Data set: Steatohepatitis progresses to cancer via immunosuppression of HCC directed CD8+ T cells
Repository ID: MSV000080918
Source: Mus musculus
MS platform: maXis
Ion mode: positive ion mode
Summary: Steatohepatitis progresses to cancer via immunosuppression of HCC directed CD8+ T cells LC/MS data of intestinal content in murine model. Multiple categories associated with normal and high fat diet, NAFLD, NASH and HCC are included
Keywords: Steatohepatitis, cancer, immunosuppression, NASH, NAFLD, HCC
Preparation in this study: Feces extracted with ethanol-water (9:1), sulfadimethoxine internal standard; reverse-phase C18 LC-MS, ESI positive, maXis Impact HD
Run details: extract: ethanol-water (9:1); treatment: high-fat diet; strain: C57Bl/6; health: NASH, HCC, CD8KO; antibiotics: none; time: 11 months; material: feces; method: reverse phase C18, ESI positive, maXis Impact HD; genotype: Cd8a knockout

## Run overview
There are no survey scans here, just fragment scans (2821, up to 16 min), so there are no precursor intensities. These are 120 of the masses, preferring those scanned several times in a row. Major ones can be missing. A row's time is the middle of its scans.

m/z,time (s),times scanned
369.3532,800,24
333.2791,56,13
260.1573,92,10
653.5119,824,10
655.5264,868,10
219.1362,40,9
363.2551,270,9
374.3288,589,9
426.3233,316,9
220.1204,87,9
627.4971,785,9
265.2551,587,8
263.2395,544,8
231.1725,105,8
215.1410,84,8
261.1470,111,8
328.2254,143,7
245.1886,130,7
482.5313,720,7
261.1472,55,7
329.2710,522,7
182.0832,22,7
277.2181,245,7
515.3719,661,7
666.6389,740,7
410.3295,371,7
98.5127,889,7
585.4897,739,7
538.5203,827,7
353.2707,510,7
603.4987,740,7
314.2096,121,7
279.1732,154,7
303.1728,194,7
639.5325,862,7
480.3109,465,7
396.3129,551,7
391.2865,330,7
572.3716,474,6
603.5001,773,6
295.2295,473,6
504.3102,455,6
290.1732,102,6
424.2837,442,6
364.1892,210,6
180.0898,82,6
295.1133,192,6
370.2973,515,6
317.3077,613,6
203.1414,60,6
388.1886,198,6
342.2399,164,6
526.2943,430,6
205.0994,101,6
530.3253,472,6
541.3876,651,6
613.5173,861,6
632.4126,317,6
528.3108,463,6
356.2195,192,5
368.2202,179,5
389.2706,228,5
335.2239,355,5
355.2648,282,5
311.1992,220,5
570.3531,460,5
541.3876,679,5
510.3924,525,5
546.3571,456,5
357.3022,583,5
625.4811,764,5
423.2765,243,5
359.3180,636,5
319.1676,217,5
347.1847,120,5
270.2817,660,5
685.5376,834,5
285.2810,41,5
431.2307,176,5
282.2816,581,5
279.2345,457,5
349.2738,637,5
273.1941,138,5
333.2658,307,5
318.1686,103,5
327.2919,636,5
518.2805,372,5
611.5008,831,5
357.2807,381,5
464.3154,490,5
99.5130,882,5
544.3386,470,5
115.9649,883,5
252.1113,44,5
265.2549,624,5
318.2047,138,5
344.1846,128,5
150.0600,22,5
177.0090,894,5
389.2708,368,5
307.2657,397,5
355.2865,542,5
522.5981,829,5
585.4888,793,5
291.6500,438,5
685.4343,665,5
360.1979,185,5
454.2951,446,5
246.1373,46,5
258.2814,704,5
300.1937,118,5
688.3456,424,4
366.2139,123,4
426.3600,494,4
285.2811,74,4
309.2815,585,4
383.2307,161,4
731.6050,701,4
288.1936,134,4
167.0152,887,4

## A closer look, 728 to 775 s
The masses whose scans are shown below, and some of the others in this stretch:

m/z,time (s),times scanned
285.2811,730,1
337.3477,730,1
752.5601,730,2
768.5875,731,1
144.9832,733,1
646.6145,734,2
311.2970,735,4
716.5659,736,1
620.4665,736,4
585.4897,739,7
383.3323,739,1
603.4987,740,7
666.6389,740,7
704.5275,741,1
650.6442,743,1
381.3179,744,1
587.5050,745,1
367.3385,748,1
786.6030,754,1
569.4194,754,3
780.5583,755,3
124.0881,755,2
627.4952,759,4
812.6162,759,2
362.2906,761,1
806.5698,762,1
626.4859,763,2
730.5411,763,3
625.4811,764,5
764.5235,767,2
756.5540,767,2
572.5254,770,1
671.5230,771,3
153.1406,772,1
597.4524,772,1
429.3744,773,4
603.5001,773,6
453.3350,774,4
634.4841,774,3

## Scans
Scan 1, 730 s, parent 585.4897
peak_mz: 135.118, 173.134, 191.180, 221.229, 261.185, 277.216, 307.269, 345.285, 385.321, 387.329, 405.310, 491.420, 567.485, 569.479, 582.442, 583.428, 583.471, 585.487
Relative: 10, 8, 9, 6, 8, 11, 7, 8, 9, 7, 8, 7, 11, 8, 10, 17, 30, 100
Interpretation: Tentative composition C38H65O4+.

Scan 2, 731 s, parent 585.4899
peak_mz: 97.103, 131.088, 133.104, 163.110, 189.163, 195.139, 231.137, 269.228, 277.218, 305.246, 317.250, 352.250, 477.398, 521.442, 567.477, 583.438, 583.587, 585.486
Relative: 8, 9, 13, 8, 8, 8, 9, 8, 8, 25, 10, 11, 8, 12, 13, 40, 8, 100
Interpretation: Tentative composition C38H65O4+. This scan alone may not settle the call. Estimated probability 0.80.
Fragment ions:
  97.103 C7H13+
  131.088 C10H11+
  189.163 C14H21+
  195.139 C12H19O2+
  231.137 C15H19O2+
  269.228 C20H29+
  277.218 C18H29O2+
  305.246 C20H33O2+
  317.250 C21H33O2+
  477.398 C30H53O4+
  521.442 C36H57O2+
  567.477 C38H63O3+ (H2O lost)
  585.486 C38H65O4+ precursor

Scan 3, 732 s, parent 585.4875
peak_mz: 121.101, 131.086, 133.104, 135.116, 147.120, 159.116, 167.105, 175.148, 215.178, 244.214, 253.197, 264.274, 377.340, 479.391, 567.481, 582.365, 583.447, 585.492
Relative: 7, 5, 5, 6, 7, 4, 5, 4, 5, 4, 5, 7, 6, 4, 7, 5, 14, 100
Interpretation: Tentative composition C38H65O4+. This scan alone may not settle the call. Estimated probability 0.77.
Fragment ions:
  121.101 C9H13+
  131.086 C10H11+
  133.104 C10H13+
  135.116 C10H15+
  159.116 C12H15+
  175.148 C13H19+
  215.178 C16H23+
  253.197 C19H25+
  377.340 C25H45O2+
  567.481 C38H63O3+ (H2O lost)
  585.492 C38H65O4+ precursor

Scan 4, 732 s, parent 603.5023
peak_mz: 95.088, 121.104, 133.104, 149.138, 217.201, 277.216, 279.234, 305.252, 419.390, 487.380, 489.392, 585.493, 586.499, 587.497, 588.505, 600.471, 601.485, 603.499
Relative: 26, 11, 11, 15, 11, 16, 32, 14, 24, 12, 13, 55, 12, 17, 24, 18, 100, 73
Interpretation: Tentative composition C38H67O5+.

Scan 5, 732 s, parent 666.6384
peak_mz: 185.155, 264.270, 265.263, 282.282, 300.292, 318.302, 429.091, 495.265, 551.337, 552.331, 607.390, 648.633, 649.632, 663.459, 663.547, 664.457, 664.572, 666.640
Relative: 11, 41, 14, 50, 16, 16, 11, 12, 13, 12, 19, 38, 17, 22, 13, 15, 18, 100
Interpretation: Tentatively the lipid Cer 42:1;O3 (C42H83NO4, [M+H]+).

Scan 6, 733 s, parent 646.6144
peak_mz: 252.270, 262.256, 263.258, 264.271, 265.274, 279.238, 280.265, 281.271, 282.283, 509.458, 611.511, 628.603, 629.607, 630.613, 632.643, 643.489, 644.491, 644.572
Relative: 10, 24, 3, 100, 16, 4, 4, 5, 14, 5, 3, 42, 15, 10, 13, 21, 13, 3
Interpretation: [M+H]+ of Cer 18:1;O2/24:2, C42H79NO3 (rule-based lipid annotation). Double-bond positions are not determined.
Fragment ions:
  252.270 C17H34N+
  262.256 C18H32N+
  264.271 C18H34N+
  282.283 C18H36NO+
  628.603 C42H78NO2+ (H2O lost)

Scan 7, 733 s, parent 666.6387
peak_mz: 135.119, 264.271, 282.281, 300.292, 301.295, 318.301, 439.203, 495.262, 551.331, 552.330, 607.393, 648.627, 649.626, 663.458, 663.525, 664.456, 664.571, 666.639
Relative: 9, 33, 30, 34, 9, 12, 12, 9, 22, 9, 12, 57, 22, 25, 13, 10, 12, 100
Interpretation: Tentatively the lipid Cer 42:1;O3 (C42H83NO4, [M+H]+).

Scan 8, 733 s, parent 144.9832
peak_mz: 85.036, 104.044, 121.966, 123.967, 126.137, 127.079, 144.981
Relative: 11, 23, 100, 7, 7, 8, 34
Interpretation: Reads as inorganic or metal-containing ion. Estimated probability 0.80.

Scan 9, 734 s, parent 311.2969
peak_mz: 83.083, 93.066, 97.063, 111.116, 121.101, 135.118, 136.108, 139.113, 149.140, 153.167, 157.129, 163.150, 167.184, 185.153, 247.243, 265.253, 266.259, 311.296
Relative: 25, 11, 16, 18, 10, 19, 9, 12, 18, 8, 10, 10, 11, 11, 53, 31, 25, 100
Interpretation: Ion C20H39O2+, likely [M+H]+ of C20H38O2; structure open. Estimated probability 0.75. Class: Fatty Acyls.
Fragment ions:
  111.116 C8H15+
  121.101 C9H13+
  135.118 C10H15+
  139.113 C9H15O+
  163.150 C12H19+
  185.153 C11H21O2+
  247.243 C18H31+
  265.253 C18H33O+ (C2H6O lost)
  311.296 C20H39O2+ precursor

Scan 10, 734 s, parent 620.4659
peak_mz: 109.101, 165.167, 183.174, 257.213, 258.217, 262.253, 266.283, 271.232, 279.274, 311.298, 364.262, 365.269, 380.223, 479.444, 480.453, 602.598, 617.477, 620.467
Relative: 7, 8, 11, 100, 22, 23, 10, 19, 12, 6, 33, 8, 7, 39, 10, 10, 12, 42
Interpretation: Tentatively the lipid PE O-28:1 (C33H66NO7P, [M+H]+). Estimated probability 0.53.
Fragment ions:
  109.101 C8H13+
  165.167 C12H21+
  183.174 C12H23O+
  257.213 C15H29O3+
  262.253 C18H32N+
  266.283 C18H36N+
  311.298 C20H39O2+
  364.262 C18H39NO4P+
  380.223 C17H35NO6P+
  620.467 C33H67NO7P+ precursor

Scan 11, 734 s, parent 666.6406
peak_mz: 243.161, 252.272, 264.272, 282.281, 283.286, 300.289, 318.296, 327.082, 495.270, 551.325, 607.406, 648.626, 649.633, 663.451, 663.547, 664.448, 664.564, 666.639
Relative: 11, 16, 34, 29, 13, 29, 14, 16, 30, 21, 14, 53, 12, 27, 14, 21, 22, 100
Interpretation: Ion formula C42H84NO4+; adduct and structure open.

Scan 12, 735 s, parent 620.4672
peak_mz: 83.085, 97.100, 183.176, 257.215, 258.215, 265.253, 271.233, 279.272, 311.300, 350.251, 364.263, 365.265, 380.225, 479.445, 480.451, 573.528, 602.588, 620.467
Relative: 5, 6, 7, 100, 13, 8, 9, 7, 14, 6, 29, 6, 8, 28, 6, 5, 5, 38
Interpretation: Tentatively the lipid PE O-28:1 (C33H66NO7P, [M+H]+). Estimated probability 0.54.
Fragment ions:
  83.085 C6H11+
  97.100 C7H13+
  183.176 C12H23O+
  265.253 C18H33O+
  279.272 C19H35O+
  350.251 C17H37NO4P+
  364.263 C18H39NO4P+
  380.225 C17H35NO6P+
  479.445 C31H59O3+
  620.467 C33H67NO7P+ precursor

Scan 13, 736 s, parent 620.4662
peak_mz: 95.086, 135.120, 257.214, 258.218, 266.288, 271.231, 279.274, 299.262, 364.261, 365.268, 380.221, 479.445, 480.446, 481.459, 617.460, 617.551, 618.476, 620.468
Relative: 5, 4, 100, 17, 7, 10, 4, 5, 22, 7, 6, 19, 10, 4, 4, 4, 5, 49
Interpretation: Tentatively the lipid PE O-28:1 (C33H66NO7P, [M+H]+). Estimated probability 0.54.
Fragment ions:
  95.086 C7H11+
  257.214 C15H29O3+
  266.288 C18H36N+
  364.261 C18H39NO4P+
  380.221 C17H35NO6P+
  479.445 C31H59O3+
  480.446 C30H58NO3+
  620.468 C33H67NO7P+ precursor

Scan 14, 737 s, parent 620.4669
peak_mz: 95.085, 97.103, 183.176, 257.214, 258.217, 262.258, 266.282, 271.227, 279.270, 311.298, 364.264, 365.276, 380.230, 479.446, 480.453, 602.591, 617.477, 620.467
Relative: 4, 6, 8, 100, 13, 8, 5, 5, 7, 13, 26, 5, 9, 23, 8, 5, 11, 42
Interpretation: Tentatively the lipid PE O-28:1 (C33H66NO7P, [M+H]+). Estimated probability 0.53.
Fragment ions:
  95.085 C7H11+
  97.103 C7H13+
  183.176 C12H23O+
  257.214 C15H29O3+
  271.227 C16H31O3+
  279.270 C19H35O+
  311.298 C20H39O2+
  364.264 C18H39NO4P+
  479.446 C31H59O3+
  620.467 C33H67NO7P+ precursor

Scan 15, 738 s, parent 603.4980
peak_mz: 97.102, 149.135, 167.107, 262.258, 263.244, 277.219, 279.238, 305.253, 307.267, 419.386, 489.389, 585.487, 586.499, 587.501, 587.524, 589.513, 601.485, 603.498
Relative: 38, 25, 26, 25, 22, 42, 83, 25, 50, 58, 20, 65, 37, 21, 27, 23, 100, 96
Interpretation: Ion formula C38H67O5+; adduct and structure open. This scan alone may not settle the call.

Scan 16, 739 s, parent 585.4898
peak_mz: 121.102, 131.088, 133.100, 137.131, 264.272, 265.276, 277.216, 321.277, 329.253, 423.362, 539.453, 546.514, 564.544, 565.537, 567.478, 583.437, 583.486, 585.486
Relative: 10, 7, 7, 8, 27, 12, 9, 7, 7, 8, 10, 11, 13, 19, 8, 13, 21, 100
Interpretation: Ion formula C38H65O4+; adduct and structure open. This scan alone may not settle the call.

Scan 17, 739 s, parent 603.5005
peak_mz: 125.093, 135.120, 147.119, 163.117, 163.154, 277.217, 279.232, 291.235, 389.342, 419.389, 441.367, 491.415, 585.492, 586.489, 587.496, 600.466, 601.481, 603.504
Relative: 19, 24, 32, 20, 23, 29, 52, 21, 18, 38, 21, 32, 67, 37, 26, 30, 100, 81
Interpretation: Tentative composition C38H67O5+.

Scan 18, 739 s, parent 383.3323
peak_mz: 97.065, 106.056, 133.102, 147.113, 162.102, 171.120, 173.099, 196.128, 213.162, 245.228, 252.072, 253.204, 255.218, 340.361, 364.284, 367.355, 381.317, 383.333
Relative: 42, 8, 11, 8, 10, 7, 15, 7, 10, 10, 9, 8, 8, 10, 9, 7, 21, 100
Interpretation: Tentative composition C27H43O+. This scan alone may not settle the call.

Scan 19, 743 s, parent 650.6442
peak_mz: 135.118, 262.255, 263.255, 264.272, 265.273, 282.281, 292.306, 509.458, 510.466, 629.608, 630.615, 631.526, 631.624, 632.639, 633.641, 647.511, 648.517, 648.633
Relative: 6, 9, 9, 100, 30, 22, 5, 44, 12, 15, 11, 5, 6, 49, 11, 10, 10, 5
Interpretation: Fragments are those of a ceramide. Mass fits Cer 18:1;O2/24:0, C42H83NO3, as [M+H]+.
Fragment ions:
  135.118 C10H15+
  262.255 C18H32N+
  264.272 C18H34N+
  282.281 C18H36NO+
  632.639 C42H82NO2+ (H2O lost)

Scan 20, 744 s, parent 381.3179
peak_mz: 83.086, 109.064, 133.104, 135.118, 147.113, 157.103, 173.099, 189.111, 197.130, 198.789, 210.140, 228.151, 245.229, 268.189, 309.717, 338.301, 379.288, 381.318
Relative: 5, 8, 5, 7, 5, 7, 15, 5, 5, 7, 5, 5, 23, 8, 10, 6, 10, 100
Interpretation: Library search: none. No formula scored well. Fragments with one fitting formula: 135.118 C10H15+, 83.086 C6H11+.

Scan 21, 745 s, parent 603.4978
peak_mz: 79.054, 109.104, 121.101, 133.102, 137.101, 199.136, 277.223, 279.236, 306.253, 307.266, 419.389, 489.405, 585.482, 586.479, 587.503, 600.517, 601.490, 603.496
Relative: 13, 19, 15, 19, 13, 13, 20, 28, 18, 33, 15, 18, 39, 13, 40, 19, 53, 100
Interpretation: Tentative composition C38H67O5+. This scan alone may not settle the call.

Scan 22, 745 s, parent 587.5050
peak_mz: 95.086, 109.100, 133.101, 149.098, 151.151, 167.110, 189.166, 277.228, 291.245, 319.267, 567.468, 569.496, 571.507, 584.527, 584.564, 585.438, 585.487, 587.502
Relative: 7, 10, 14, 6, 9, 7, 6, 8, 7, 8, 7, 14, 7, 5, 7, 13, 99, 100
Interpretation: Tentative composition C38H67O4+. This scan alone may not settle the call.

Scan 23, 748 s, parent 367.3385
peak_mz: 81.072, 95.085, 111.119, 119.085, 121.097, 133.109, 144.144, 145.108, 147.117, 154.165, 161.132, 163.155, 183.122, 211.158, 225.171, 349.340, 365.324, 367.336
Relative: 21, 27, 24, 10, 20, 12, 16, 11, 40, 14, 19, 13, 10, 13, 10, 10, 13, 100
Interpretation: Tentative composition C27H43+.

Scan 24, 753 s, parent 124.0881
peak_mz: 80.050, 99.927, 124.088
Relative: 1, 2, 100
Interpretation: Ion formula C6H10N3+; adduct and structure open. This scan alone may not settle the call.

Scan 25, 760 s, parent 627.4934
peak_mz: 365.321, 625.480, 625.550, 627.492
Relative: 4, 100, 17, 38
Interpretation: Tentative composition C38H68NaO5+. Another ion of the same compound would help confirm this.

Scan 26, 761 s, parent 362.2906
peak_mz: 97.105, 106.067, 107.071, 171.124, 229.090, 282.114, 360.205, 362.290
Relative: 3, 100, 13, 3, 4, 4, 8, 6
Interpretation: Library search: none. Ranked ion formulas (unconfirmed): C19H40NO5+ 0.36.

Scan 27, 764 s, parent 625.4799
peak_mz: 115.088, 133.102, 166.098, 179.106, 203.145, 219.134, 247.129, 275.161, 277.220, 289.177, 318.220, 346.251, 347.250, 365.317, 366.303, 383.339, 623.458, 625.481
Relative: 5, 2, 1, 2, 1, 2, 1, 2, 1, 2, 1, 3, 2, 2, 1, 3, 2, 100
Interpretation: Tentative composition C38H66NaO5+. Another ion of the same compound would help confirm this.

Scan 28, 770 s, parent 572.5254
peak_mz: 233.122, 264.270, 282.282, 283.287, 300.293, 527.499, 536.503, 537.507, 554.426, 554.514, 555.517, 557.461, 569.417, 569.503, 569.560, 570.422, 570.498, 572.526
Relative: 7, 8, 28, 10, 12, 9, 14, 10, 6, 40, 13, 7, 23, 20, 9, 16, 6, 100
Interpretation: Probably Cer 34:0;O4, C34H69NO5, as [M+H]+.

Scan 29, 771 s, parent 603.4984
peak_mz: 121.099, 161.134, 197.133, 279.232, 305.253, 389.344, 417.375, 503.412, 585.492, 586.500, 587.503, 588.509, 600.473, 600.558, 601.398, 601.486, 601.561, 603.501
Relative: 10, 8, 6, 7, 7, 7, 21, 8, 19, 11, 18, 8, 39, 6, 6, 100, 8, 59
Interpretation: Tentative composition C38H67O5+.

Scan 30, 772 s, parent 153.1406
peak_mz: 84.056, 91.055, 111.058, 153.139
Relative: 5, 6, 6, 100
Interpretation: Tentative composition C9H17N2+. This scan alone may not settle the call.

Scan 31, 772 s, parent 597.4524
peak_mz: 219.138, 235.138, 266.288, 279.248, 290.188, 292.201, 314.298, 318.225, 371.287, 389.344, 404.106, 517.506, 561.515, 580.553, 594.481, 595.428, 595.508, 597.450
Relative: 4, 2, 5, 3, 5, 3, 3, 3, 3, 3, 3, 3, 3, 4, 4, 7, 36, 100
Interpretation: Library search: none. No formula scored well.

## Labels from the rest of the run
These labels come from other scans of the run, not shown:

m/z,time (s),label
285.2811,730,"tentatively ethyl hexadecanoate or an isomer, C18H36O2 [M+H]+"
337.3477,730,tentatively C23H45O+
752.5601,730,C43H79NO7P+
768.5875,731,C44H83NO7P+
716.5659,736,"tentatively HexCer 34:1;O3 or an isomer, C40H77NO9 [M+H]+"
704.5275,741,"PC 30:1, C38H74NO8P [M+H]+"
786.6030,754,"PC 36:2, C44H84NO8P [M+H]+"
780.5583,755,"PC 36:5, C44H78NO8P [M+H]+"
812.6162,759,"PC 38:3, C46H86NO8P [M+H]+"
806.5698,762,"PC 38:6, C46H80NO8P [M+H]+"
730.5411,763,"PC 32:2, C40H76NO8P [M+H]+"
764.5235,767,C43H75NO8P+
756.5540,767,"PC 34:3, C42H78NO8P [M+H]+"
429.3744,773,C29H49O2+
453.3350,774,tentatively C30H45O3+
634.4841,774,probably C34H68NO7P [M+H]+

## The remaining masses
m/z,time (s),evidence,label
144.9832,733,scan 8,probably an inorganic or metal-containing ion
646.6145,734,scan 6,"Cer 18:1;O2/24:2, C42H79NO3 [M+H]+"
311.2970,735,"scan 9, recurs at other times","probably C20H38O2 [M+H]+ (perhaps background, or a peak's tail)"
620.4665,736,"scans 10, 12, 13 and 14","tentatively PE O-28:1, C33H66NO7P [M+H]+"
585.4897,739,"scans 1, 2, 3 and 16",tentatively C38H65O4+
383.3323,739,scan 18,tentatively C27H43O+
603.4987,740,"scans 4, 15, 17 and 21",tentatively C38H67O5+
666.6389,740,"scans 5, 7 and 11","tentatively Cer 42:1;O3, C42H83NO4 [M+H]+"
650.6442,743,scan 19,"Cer 18:1;O2/24:0, C42H83NO3 [M+H]+"
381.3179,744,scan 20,unassigned
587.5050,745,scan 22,tentatively C38H67O4+
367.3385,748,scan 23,tentatively C27H43+
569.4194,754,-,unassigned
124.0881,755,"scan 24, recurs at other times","probably C6H10N3+ (perhaps background, or a peak's tail)"
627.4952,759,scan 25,tentatively C38H68NaO5+
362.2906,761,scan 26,unassigned
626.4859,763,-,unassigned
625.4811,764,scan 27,tentatively C38H66NaO5+
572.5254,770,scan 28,"likely Cer 34:0;O4, C34H69NO5 [M+H]+"
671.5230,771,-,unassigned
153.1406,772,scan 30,tentatively C9H17N2+
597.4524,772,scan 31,unassigned
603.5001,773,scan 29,tentatively C38H67O5+